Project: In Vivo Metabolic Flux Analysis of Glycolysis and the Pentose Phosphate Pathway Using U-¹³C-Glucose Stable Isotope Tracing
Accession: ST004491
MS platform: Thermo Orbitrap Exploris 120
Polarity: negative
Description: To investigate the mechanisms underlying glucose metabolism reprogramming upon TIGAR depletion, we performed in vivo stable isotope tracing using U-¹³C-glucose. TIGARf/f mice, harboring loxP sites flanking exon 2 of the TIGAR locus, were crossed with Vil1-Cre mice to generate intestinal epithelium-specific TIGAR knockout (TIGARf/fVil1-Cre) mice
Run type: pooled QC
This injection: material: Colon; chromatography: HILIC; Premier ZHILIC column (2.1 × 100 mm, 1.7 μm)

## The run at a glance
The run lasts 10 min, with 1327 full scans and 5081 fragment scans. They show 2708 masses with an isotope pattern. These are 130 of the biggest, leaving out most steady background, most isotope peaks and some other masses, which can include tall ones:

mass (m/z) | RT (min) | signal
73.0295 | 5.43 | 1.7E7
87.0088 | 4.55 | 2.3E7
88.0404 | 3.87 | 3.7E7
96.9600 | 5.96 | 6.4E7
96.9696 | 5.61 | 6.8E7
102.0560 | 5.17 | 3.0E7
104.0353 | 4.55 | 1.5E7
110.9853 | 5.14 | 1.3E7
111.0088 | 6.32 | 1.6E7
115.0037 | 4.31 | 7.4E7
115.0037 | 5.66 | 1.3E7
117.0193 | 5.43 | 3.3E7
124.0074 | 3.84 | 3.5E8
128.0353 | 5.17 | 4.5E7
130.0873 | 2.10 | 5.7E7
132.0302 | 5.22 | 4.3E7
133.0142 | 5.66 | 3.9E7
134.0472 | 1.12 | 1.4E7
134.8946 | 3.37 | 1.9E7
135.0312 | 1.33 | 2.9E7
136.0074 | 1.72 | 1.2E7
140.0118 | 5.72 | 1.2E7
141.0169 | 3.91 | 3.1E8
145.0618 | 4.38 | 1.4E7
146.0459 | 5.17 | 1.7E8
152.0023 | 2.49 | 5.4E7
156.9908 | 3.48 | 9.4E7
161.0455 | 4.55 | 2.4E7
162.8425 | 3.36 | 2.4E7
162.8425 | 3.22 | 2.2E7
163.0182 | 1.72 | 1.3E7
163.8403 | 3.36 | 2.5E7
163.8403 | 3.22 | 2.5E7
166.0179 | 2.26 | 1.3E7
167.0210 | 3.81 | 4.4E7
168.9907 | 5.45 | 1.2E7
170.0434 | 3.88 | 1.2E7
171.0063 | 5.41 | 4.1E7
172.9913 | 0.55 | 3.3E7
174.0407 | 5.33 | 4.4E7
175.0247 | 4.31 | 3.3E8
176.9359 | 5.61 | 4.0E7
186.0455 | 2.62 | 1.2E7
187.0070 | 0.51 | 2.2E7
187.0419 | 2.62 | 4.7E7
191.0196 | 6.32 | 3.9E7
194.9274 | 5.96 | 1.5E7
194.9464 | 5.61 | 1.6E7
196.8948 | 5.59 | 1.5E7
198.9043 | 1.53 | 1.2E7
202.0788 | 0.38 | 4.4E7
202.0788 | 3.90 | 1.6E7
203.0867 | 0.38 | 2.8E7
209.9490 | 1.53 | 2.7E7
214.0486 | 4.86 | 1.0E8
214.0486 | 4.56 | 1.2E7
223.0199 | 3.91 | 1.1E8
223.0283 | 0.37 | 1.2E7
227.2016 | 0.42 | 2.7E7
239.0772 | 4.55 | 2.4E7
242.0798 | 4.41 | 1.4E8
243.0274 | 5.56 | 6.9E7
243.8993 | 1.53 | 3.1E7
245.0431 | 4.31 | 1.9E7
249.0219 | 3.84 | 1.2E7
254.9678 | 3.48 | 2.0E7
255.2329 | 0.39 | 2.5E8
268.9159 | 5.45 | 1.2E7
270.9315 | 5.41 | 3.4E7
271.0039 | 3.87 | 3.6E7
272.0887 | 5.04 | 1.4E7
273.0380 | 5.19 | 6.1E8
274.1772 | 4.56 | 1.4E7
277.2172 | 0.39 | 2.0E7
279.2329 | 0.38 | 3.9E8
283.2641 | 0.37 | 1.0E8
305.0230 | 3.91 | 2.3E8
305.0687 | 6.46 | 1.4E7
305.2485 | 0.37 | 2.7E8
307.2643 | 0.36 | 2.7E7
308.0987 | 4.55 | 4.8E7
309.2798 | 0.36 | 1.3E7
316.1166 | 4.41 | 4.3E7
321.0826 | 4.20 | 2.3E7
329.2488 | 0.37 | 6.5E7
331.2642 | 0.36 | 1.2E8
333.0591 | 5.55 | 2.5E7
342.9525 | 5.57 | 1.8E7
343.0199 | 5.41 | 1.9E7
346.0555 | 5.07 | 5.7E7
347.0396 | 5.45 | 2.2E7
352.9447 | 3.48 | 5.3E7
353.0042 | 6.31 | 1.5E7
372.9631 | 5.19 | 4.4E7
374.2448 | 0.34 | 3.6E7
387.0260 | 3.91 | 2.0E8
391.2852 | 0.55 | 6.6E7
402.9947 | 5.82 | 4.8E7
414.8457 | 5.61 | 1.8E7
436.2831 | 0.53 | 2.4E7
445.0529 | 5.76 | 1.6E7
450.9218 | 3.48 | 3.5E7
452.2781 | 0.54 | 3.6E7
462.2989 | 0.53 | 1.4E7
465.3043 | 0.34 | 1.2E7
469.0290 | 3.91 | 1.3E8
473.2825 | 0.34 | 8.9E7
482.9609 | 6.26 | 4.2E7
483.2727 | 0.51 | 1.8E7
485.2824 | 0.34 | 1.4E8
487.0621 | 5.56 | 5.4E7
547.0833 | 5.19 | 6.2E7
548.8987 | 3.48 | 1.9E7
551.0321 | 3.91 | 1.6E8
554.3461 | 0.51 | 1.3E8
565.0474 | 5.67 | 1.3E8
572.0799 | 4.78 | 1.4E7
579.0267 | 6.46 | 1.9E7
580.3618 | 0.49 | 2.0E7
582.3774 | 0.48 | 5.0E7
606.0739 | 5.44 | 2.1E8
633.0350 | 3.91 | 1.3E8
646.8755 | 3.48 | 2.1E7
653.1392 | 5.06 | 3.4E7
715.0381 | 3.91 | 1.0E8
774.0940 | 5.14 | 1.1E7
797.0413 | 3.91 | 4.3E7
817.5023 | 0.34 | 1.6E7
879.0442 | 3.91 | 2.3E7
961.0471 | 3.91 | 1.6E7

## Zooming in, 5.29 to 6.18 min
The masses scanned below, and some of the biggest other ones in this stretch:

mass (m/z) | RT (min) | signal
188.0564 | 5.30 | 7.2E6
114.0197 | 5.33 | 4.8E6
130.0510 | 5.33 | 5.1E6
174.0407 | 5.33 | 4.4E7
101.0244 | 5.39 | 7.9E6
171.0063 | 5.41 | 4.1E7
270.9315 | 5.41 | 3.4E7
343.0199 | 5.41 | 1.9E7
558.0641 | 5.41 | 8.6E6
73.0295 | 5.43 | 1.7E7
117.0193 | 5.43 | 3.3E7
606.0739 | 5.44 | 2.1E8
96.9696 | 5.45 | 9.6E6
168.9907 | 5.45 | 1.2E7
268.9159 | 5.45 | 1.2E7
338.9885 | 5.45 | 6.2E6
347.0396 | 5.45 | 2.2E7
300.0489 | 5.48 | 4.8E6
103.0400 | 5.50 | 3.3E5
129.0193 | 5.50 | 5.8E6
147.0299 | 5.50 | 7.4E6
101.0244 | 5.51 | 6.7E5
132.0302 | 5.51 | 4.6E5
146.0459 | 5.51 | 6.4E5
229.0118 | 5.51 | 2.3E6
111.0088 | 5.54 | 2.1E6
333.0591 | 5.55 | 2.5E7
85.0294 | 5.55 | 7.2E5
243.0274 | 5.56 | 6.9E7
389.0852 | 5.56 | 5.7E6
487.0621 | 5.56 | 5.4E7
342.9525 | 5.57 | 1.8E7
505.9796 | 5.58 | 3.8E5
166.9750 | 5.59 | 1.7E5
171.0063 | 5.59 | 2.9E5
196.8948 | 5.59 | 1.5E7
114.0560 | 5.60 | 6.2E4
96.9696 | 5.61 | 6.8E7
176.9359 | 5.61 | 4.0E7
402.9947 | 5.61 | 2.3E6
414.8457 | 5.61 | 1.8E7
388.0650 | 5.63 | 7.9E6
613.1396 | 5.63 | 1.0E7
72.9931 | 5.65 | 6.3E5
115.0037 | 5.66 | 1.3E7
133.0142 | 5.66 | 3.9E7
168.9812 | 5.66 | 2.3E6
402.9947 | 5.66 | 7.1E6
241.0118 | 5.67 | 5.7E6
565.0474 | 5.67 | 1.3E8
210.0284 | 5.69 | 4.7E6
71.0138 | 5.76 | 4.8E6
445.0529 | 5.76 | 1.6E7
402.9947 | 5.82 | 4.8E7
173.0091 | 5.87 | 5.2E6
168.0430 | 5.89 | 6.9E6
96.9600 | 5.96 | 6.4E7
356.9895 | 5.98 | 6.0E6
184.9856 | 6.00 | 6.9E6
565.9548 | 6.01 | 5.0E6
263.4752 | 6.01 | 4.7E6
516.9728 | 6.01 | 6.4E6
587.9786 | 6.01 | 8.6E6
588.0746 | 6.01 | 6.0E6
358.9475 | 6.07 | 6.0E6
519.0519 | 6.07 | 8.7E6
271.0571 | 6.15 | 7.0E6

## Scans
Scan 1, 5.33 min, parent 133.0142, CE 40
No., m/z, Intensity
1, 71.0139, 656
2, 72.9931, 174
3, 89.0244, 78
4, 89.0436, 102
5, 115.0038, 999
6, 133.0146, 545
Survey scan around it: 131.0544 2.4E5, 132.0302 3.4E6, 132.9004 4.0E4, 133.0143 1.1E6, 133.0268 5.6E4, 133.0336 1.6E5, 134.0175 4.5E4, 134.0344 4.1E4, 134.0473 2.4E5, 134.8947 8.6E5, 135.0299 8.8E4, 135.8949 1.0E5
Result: Composition C4H5O5-; not identified further. Likely class: Hydroxy acids and derivatives.
Peak assignments: m/z 71.0139 C3H3O2- loss of CH2O3 | m/z 72.9931 C2HO3- loss of C2H4O2 | m/z 89.0244 C3H5O3- loss of CO2 | m/z 115.0038 C4H3O4- loss of H2O | m/z 133.0146 precursor

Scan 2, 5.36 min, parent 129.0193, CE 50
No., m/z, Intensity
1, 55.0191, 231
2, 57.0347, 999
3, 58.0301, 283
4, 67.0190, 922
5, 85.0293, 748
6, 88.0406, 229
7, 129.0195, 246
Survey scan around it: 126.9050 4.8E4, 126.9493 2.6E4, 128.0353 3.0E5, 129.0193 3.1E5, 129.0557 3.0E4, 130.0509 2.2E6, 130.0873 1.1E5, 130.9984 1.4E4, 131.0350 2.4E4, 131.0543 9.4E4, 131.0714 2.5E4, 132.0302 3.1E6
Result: Composition C5H5O4-; not identified further.
Peak assignments: m/z 55.0191 C3H3O- loss of C2H2O3 | m/z 57.0347 C3H5O- loss of C2O3 | m/z 67.0190 C4H3O- loss of CH2O3 | m/z 85.0293 C4H5O2- loss of CO2 | m/z 129.0195 precursor

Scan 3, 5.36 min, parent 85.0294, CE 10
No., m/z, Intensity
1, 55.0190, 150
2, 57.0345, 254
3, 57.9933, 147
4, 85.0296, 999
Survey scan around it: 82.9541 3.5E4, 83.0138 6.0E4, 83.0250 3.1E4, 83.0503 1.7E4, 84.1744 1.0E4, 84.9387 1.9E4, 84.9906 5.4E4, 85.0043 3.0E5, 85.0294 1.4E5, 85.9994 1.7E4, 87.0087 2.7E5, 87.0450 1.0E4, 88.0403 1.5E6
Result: Composition C4H5O2-; not identified further. May be an in-source fragment.
Peak assignments: m/z 55.0190 C3H3O- loss of CH2O | m/z 57.0345 C3H5O- loss of CO | m/z 85.0296 precursor

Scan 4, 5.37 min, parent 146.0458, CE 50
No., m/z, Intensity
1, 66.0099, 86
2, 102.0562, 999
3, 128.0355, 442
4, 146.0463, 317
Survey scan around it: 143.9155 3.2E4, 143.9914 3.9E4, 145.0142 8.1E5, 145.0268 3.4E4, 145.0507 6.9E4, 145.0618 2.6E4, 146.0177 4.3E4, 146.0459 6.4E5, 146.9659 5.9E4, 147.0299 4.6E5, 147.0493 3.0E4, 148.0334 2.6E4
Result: Composition C5H8NO4-; not identified further.
Peak assignments: m/z 102.0562 C4H8NO2- loss of CO2 | m/z 128.0355 C5H6NO3- loss of H2O | m/z 146.0463 precursor

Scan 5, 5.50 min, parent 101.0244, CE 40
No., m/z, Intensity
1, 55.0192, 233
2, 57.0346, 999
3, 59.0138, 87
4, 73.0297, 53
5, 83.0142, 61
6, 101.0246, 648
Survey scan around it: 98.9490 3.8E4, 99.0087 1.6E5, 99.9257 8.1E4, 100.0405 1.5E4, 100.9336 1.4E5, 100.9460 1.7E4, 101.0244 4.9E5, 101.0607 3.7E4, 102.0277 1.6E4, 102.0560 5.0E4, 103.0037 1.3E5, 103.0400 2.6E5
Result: Composition C4H5O3-; not identified further.
Peak assignments: m/z 55.0192 C3H3O- loss of CH2O2 | m/z 57.0346 C3H5O- loss of CO2 | m/z 59.0138 C2H3O2- loss of C2H2O | m/z 73.0297 C3H5O2- loss of CO | m/z 83.0142 C4H3O2- loss of H2O | m/z 101.0246 precursor

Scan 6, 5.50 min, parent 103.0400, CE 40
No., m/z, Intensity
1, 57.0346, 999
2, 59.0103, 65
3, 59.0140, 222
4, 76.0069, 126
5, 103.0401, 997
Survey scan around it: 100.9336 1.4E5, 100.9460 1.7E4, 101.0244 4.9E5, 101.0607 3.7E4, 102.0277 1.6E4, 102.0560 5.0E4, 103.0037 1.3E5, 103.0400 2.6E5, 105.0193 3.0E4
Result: Composition C4H7O3-; not identified further.
Peak assignments: m/z 57.0346 C3H5O- loss of CH2O2 | m/z 59.0140 C2H3O2- loss of C2H4O | m/z 103.0401 precursor

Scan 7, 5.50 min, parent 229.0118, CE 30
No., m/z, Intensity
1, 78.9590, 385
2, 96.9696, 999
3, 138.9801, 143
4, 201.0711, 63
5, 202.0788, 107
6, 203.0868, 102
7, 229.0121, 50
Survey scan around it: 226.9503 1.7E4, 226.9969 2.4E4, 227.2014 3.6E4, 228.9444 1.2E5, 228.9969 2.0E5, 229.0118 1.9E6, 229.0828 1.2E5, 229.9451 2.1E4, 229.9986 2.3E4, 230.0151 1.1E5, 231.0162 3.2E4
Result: Ion C5H10O8P-, likely [M-H]- of C5H11O8P; structure open.
Peak assignments: m/z 78.9590 O3P- | m/z 96.9696 H2O4P- | m/z 138.9801 C2H4O5P- loss of C3H6O3 | m/z 229.0121 precursor

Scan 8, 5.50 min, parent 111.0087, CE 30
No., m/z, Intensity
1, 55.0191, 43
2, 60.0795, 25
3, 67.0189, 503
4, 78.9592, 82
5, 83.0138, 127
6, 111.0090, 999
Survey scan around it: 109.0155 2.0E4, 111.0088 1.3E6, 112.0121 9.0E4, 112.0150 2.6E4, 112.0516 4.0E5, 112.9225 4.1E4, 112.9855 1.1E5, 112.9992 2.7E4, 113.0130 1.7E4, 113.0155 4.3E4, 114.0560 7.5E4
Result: Composition C5H3O3-; not identified further.
Peak assignments: m/z 55.0191 C3H3O- loss of C2O2 | m/z 67.0189 C4H3O- loss of CO2 | m/z 83.0138 C4H3O2- loss of CO | m/z 111.0090 precursor

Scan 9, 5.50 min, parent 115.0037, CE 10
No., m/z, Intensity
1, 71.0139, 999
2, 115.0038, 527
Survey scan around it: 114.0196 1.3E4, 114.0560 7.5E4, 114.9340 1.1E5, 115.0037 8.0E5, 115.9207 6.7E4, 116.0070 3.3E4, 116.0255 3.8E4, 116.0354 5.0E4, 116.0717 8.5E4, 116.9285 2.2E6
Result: Appears at about the same time as scan 1, which has this ion among its fragments, so it may be a piece broken off in the ion source. Going by this scan only: Composition C4H3O4-; not identified further.
Peak assignments: m/z 71.0139 C3H3O2- loss of CO2 | m/z 115.0038 precursor

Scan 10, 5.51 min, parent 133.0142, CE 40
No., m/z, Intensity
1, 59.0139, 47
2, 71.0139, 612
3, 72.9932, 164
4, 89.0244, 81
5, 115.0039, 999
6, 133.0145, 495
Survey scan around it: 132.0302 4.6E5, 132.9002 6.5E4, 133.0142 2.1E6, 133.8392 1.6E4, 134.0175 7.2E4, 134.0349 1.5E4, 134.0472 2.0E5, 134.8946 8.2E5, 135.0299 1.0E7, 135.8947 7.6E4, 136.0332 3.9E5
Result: C4H6O5, seen as [M-H]-. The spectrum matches Malic acid, O=C(O)CC(O)C(=O)O (MSI level 2).
Peak assignments: m/z 71.0139 C3H3O2- loss of CH2O3 | m/z 72.9932 C2HO3- loss of C2H4O2 | m/z 89.0244 C3H5O3- loss of CO2 | m/z 115.0039 C4H3O4- loss of H2O | m/z 133.0145 precursor

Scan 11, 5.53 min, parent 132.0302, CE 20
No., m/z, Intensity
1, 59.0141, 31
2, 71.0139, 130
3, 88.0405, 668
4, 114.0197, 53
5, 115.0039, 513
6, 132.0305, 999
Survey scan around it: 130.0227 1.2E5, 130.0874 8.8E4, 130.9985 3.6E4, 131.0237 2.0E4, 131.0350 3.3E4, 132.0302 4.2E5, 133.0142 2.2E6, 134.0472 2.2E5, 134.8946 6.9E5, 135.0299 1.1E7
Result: Best structure, with high confidence: Aspartic acid, NC(CC(=O)O)C(=O)O (C4H7NO4, [M-H]-).
Ranked candidates for C4H7NO4 [M-H]-: Aspartic acid, NC(CC(=O)O)C(=O)O 97% | something else 3%
Peak assignments: m/z 59.0141 C2H3O2- acetate or sugar cross-ring ion | m/z 71.0139 C3H3O2- loss of CH3NO2 | m/z 88.0405 C3H6NO2- loss of CO2 | m/z 114.0197 C4H4NO3- loss of H2O | m/z 115.0039 C4H3O4- loss of NH3 | m/z 132.0305 precursor

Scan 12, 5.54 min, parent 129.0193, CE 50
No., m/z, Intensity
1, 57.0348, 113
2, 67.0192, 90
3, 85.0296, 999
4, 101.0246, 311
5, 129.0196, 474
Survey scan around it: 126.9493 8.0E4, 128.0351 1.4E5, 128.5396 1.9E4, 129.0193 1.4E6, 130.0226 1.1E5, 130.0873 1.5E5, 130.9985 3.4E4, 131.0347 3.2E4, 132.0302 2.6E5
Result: Composition C5H5O4-; not identified further.
Peak assignments: m/z 57.0348 C3H5O- loss of C2O3 | m/z 67.0192 C4H3O- loss of CH2O3 | m/z 85.0296 C4H5O2- loss of CO2 | m/z 101.0246 C4H5O3- loss of CO | m/z 129.0196 precursor

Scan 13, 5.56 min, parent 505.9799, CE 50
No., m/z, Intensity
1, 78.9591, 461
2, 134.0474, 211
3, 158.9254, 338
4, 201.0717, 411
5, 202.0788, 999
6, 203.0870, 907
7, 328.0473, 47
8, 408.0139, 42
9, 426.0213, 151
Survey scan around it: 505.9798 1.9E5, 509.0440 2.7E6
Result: Composition C10H14N5O13P2S-; not identified further.

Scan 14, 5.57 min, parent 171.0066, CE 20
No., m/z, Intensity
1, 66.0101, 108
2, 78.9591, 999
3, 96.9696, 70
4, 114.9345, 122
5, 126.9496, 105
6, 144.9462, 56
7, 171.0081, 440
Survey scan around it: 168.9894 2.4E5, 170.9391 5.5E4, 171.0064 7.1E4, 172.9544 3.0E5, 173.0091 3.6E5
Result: Composition C3H8O6P-; not identified further.
Peak assignments: m/z 78.9591 O3P- loss of C3H8O3 | m/z 96.9696 H2O4P- loss of C3H6O2 | m/z 171.0081 precursor

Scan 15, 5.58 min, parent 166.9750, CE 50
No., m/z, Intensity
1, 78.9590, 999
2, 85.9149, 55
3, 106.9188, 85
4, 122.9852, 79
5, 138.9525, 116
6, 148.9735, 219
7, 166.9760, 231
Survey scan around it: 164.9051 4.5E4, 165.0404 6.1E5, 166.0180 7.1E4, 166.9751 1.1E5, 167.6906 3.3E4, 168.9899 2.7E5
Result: Ion C3H4O6P-, likely [M-H]- of C3H5O6P; structure open.
Ranked candidates for C3H5O6P [M-H]-: Phosphoenolpyruvate, C=C(OP(=O)(O)O)C(=O)O 23% | phosphono 2-oxopropanoate, CC(=O)C(=O)OP(=O)(O)O 5% | phosphono prop-2-eneperoxoate, C=CC(=O)OOP(=O)(O)O 4% | something else 68%
Peak assignments: m/z 78.9590 O3P- loss of C3H4O3 | m/z 122.9852 C2H4O4P- loss of CO2 | m/z 166.9760 precursor

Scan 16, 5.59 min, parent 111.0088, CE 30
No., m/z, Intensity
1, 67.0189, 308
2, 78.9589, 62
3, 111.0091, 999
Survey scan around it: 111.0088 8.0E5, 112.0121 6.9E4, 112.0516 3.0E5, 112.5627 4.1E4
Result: Ion C5H3O3-, likely [M-H]- of C5H4O3; structure open.
Ranked candidates for C5H4O3 [M-H]-: Citraconic anhydride, CC1=CC(=O)OC1=O 9% | C=C1C=C(O)C(=O)O1 (in silico) 5% | something else 86%
Peak assignments: m/z 67.0189 C4H3O- loss of CO2 | m/z 111.0091 precursor

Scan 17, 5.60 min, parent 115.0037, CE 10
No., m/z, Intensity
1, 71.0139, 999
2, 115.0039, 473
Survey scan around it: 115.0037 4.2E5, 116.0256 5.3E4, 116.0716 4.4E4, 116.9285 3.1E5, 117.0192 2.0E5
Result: Comes out with scan 10, and together they fit one molecule, C4H6O5, as [M-H]- there and [M-H-H2O]- here. So this ion is probably C4H3O4-.
Ranked candidates for C4H4O4 [M-H]-: Fumaric acid, O=C(O)C=CC(=O)O 47% | 2-methyl-3-oxooxirane-2-carboxylic acid, CC1(C(=O)O)OC1=O 6% | 3-hydroxy-4-oxobut-2-enoic acid, O=CC(O)=CC(=O)O 6% | something else 41%
Peak assignments: m/z 71.0139 C3H3O2- loss of CO2 | m/z 115.0039 precursor

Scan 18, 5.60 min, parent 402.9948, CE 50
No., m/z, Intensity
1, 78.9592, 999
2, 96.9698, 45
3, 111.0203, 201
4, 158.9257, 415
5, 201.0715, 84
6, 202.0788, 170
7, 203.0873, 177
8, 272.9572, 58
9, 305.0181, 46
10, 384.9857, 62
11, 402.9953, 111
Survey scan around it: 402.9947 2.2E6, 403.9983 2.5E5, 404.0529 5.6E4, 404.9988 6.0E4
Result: [M-H]-, C9H14N2O12P2, O=c1ccn(C2OC(COP(=O)(O)OP(=O)(O)O)C(O)C2O)c(=O)[nH]1, Uridine 5'-diphosphate [level 2].
Peak assignments: m/z 78.9592 O3P- metaphosphate | m/z 96.9698 H2O4P- dihydrogen phosphate | m/z 111.0203 C4H3N2O2- (*n1ccc(=O)[nH]c1=O) | m/z 272.9572 C5H7O9P2- | m/z 305.0181 C9H10N2O8P- (*P(=O)(O)OCC1OC(n2ccc(=O)[nH]c2=O)C(O)C1O) | m/z 384.9857 C9H11N2O11P2- loss of H2O | m/z 402.9953 precursor

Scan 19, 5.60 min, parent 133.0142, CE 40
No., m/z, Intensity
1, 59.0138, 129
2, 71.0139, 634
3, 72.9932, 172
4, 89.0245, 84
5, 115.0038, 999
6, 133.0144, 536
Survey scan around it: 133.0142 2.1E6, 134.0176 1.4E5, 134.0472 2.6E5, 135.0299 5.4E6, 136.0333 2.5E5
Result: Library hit: Malic acid; C4H6O5; [M-H]-; OC(CC(=O)O)C(=O)O.
Peak assignments: m/z 59.0138 C2H3O2- acetate or sugar cross-ring ion | m/z 71.0139 C3H3O2- loss of CH2O3 | m/z 72.9932 C2HO3- loss of C2H4O2 | m/z 89.0245 C3H5O3- loss of CO2 | m/z 115.0038 C4H3O4- loss of H2O | m/z 133.0144 precursor

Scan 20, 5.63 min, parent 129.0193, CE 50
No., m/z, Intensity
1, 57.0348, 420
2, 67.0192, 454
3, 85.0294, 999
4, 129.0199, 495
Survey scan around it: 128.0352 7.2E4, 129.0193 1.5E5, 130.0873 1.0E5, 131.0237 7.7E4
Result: Composition C5H5O4-; not identified further.
Peak assignments: m/z 57.0348 C3H5O- loss of C2O3 | m/z 67.0192 C4H3O- loss of CH2O3 | m/z 85.0294 C4H5O2- loss of CO2 | m/z 129.0199 precursor

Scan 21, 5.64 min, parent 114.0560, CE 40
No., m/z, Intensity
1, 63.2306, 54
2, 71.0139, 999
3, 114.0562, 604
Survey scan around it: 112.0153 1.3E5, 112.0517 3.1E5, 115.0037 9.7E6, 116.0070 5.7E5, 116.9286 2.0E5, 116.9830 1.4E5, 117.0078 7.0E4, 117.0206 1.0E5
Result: Composition C5H8NO2-; not identified further. This scan alone may not settle the call.
Peak assignments: m/z 71.0139 C3H3O2- loss of C2H5N | m/z 114.0562 precursor

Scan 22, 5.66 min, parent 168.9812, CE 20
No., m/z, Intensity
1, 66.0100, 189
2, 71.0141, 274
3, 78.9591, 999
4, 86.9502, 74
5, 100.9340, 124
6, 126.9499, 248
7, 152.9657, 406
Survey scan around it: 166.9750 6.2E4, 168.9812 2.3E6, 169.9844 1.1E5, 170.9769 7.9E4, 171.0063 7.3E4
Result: Likely inorganic or metal-containing ion.

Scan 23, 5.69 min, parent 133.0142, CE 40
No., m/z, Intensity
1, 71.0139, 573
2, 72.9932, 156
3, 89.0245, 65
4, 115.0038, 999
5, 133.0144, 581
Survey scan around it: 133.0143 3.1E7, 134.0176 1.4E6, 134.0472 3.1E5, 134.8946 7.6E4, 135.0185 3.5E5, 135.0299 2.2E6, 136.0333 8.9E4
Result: C4H6O5, seen as [M-H]-. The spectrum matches Malic acid, O=C(O)CC(O)C(=O)O (MSI level 2).
Peak assignments: m/z 71.0139 C3H3O2- loss of CH2O3 | m/z 72.9932 C2HO3- loss of C2H4O2 | m/z 89.0245 C3H5O3- loss of CO2 | m/z 115.0038 C4H3O4- loss of H2O | m/z 133.0144 precursor

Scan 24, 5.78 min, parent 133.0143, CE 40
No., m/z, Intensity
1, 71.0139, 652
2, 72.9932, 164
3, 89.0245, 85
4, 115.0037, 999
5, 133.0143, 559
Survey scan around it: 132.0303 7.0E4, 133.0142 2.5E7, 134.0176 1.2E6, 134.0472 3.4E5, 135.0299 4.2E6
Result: Composition C4H5O5-; not identified further.
Peak assignments: m/z 71.0139 C3H3O2- loss of CH2O3 | m/z 72.9932 C2HO3- loss of C2H4O2 | m/z 89.0245 C3H5O3- loss of CO2 | m/z 115.0037 C4H3O4- loss of H2O | m/z 133.0143 precursor

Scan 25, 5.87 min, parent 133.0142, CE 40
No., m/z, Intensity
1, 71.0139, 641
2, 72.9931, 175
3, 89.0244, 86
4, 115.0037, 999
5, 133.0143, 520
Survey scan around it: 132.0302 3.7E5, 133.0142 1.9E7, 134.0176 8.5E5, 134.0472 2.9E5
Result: Composition C4H5O5-; not identified further.
Peak assignments: m/z 71.0139 C3H3O2- loss of CH2O3 | m/z 72.9931 C2HO3- loss of C2H4O2 | m/z 89.0244 C3H5O3- loss of CO2 | m/z 115.0037 C4H3O4- loss of H2O | m/z 133.0143 precursor

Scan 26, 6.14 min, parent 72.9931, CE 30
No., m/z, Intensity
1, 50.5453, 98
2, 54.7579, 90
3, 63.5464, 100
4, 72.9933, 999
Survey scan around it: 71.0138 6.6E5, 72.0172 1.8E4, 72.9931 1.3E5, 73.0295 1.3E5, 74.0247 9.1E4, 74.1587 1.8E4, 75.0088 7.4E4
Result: Ion formula probably C2HO3-. Another ion of the same compound would help confirm this. The spectrum may be mixed.

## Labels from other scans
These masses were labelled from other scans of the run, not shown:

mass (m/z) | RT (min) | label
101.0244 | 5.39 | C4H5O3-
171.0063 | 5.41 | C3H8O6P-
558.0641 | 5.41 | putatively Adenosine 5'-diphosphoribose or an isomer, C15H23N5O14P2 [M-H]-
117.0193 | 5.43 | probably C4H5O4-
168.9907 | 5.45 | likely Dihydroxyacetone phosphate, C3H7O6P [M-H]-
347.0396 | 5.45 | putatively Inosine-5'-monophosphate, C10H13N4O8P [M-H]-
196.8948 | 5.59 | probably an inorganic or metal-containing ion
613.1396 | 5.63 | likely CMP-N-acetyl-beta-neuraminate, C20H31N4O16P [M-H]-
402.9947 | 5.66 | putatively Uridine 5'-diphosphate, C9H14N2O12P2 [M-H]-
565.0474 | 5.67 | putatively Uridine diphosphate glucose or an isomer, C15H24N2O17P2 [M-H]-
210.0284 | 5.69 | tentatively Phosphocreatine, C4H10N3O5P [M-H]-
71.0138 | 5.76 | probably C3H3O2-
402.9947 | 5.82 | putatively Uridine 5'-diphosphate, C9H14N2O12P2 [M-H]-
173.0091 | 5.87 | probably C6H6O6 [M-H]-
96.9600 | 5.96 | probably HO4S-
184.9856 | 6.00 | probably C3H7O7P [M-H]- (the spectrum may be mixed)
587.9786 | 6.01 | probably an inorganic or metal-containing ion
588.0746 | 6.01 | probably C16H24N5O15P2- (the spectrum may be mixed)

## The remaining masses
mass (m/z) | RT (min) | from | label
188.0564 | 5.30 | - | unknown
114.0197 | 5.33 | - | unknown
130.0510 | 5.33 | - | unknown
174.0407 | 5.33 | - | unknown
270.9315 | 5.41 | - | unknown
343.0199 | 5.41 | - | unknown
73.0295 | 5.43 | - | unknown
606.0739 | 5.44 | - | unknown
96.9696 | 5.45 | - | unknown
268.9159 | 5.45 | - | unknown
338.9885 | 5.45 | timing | probably [2M-H]- of the molecule that gives 168.9907 (likely Dihydroxyacetone phosphate)
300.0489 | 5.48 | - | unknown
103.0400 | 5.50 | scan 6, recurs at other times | C4H7O3- (perhaps background, or a peak's tail)
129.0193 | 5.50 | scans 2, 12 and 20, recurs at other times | C5H5O4- (perhaps background, or a peak's tail)
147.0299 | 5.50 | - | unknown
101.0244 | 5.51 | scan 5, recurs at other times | C4H5O3- (perhaps background, or a peak's tail)
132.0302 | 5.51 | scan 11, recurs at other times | Aspartic acid, C4H7NO4 [M-H]- (perhaps background, or a peak's tail)
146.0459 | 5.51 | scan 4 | C5H8NO4-
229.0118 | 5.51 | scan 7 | probably C5H11O8P [M-H]-
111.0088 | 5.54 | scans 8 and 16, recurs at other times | probably C5H4O3 [M-H]- (perhaps background, or a peak's tail)
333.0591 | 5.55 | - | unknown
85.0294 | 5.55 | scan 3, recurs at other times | C4H5O2- (perhaps background, or a peak's tail)
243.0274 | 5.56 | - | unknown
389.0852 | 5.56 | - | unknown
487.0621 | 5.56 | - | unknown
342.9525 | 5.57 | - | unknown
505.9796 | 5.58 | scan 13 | probably C10H14N5O13P2S-
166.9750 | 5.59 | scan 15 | probably C3H5O6P [M-H]-
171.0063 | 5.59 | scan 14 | C3H8O6P-
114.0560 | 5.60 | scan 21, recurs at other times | probably C5H8NO2- (perhaps background, or a peak's tail)
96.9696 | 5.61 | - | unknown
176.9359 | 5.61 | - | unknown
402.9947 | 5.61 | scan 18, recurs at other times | putatively Uridine 5'-diphosphate, C9H14N2O12P2 [M-H]- (perhaps background, or a peak's tail)
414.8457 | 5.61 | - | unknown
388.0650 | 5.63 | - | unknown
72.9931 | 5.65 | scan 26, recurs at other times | tentatively C2HO3- (the spectrum may be mixed) (perhaps background, or a peak's tail)
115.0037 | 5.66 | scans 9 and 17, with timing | probably [M-H-H2O]- of the molecule that gives 133.0142 (putatively Malic acid)
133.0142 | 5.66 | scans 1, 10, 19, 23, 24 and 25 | putatively Malic acid, C4H6O5 [M-H]-
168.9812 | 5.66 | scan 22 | probably an inorganic or metal-containing ion
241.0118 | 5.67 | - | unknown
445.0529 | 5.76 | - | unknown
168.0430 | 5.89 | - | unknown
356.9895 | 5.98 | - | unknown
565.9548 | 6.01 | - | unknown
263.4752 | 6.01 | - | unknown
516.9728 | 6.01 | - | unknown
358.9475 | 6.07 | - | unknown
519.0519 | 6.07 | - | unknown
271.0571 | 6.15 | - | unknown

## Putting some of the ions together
- At 5.45 min, 2 masses probably come from one molecule, likely Dihydroxyacetone phosphate (C3H7O6P): 168.9907 [M-H]- and 338.9885 [2M-H]-.
- At 5.66 min, 2 masses probably come from one molecule, putatively Malic acid (C4H6O5): 133.0142 [M-H]- and 115.0037 [M-H-H2O]-.